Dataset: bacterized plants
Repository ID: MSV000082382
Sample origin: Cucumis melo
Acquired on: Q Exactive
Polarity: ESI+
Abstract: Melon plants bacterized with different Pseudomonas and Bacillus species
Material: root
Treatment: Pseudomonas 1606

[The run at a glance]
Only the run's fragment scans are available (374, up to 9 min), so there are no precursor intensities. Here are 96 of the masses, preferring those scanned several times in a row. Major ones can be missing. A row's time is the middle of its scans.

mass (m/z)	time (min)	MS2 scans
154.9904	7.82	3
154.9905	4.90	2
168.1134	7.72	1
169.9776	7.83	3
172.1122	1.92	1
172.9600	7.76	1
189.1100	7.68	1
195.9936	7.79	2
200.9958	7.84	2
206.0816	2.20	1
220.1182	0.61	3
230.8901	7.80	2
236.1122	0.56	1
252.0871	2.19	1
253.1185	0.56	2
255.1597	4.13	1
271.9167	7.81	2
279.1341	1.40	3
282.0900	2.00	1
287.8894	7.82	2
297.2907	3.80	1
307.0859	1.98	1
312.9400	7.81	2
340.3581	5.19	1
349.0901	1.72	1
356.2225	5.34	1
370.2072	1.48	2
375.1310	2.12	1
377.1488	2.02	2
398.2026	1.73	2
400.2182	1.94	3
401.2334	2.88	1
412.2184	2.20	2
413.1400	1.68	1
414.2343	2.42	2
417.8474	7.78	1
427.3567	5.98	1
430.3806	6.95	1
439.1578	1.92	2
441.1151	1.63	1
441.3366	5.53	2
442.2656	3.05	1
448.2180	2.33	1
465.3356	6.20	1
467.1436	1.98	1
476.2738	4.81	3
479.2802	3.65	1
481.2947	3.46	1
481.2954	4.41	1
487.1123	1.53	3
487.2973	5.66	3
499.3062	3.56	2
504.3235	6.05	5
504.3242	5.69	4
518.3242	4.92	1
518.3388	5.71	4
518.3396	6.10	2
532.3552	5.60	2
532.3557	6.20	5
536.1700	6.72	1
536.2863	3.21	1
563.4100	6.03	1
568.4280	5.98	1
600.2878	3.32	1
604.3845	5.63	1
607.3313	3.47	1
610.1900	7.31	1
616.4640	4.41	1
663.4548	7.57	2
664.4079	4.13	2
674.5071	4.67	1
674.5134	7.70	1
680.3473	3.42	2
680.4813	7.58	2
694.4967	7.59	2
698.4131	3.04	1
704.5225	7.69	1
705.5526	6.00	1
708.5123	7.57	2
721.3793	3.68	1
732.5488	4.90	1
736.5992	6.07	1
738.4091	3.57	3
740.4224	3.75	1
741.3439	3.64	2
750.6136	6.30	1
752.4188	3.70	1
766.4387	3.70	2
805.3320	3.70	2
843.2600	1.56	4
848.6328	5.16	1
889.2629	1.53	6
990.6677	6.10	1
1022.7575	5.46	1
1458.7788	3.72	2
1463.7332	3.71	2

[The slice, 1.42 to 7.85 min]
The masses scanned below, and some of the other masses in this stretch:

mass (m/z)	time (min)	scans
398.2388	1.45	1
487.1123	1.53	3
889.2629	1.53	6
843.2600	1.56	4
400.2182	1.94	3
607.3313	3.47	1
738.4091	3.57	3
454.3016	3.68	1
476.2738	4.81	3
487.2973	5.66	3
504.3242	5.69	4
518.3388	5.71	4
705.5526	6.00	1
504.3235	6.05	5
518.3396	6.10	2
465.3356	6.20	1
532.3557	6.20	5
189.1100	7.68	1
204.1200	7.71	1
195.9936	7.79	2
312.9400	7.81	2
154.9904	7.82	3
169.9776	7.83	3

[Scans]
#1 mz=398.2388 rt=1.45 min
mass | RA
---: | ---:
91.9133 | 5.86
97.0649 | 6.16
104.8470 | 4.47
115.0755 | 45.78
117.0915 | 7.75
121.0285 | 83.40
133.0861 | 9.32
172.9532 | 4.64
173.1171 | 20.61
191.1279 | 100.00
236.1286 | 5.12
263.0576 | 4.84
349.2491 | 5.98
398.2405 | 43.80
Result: By mass alone: 133.0861 C6H13O3+, 117.0915 C6H13O2+, 115.0755 C6H11O2+, 97.0649 C6H9O+.

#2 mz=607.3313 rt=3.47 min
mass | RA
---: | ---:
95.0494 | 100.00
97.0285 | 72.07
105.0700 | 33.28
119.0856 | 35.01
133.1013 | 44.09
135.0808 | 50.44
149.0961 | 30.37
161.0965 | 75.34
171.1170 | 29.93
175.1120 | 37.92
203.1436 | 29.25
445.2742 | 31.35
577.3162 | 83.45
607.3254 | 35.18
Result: By mass alone: 135.0808 C9H11O+, 133.1013 C10H13+, 119.0856 C9H11+, 97.0285 C5H5O2+, 95.0494 C6H7O+.

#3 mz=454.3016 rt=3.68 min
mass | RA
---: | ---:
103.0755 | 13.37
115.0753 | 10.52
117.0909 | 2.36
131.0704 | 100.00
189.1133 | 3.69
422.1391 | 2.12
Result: Best ion formula, uncertain: C21H44NO9+. Confidence 0.66.

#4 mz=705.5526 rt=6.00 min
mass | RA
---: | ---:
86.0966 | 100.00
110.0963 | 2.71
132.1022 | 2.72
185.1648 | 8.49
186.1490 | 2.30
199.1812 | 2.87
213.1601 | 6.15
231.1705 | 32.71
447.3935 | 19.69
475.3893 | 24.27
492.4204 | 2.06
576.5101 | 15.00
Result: Best ion formula, uncertain: C40H73N4O6+. Another ion of the same compound would help confirm this. Confidence 0.61.

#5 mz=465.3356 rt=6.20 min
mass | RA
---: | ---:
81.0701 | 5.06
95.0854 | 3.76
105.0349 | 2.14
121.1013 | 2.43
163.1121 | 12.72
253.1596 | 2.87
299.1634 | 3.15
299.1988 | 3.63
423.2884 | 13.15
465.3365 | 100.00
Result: Best ion formula, uncertain: C31H45O3+. This scan alone may not settle the call. Confidence 0.74.

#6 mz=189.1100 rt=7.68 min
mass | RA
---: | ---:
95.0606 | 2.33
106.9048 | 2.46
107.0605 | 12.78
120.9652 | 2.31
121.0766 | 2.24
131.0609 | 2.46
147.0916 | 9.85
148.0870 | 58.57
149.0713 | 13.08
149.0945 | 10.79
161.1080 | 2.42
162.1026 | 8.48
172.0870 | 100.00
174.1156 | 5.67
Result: By mass alone: 107.0605 C6H7N2+.

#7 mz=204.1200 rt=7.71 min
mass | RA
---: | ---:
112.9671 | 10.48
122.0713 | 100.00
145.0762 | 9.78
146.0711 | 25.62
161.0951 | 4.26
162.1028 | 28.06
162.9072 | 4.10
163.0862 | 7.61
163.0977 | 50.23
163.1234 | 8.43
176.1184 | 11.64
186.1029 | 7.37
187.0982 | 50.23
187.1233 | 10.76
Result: Not annotated.

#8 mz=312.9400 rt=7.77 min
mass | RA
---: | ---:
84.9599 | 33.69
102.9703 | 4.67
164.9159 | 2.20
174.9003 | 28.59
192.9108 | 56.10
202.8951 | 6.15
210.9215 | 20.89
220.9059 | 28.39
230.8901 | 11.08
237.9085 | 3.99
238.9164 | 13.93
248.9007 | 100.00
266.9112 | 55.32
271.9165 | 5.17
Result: Reads as inorganic or metal-containing ion. Confidence 0.80.

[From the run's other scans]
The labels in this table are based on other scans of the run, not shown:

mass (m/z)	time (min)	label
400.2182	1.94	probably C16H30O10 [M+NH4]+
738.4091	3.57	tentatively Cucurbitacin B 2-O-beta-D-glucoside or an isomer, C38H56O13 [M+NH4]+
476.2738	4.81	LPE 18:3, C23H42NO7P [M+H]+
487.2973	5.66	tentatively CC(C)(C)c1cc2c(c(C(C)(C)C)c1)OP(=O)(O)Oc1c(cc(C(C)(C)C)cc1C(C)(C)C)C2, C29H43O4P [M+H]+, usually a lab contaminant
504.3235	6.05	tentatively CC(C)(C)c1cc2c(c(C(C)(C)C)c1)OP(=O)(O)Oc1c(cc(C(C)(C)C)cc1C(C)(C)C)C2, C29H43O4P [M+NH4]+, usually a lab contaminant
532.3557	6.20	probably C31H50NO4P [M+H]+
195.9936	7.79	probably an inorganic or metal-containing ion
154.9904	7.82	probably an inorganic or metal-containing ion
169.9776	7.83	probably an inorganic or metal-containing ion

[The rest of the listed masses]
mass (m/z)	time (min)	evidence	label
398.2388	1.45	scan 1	unlabelled
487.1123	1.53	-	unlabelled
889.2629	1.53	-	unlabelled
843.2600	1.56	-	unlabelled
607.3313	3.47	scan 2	unlabelled
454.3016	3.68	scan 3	tentatively C21H44NO9+
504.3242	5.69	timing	probably [M+NH4]+ of the molecule that gives 487.2973 (C29H43O4P), usually a lab contaminant
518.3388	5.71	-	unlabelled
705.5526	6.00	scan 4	tentatively C40H73N4O6+
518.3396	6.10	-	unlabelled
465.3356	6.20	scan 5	tentatively C31H45O3+
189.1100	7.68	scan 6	unlabelled
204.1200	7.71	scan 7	unlabelled
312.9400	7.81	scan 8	probably an inorganic or metal-containing ion

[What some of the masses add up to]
- At 5.66 min, 2 masses probably come from one molecule, tentatively CC(C)(C)c1cc2c(c(C(C)(C)C)c1)OP(=O)(O)Oc1c(cc(C(C)(C)C)cc1C(C)(C)C)C2 (C29H43O4P), usually a lab contaminant: 487.2973 [M+H]+ and 504.3242 [M+NH4]+.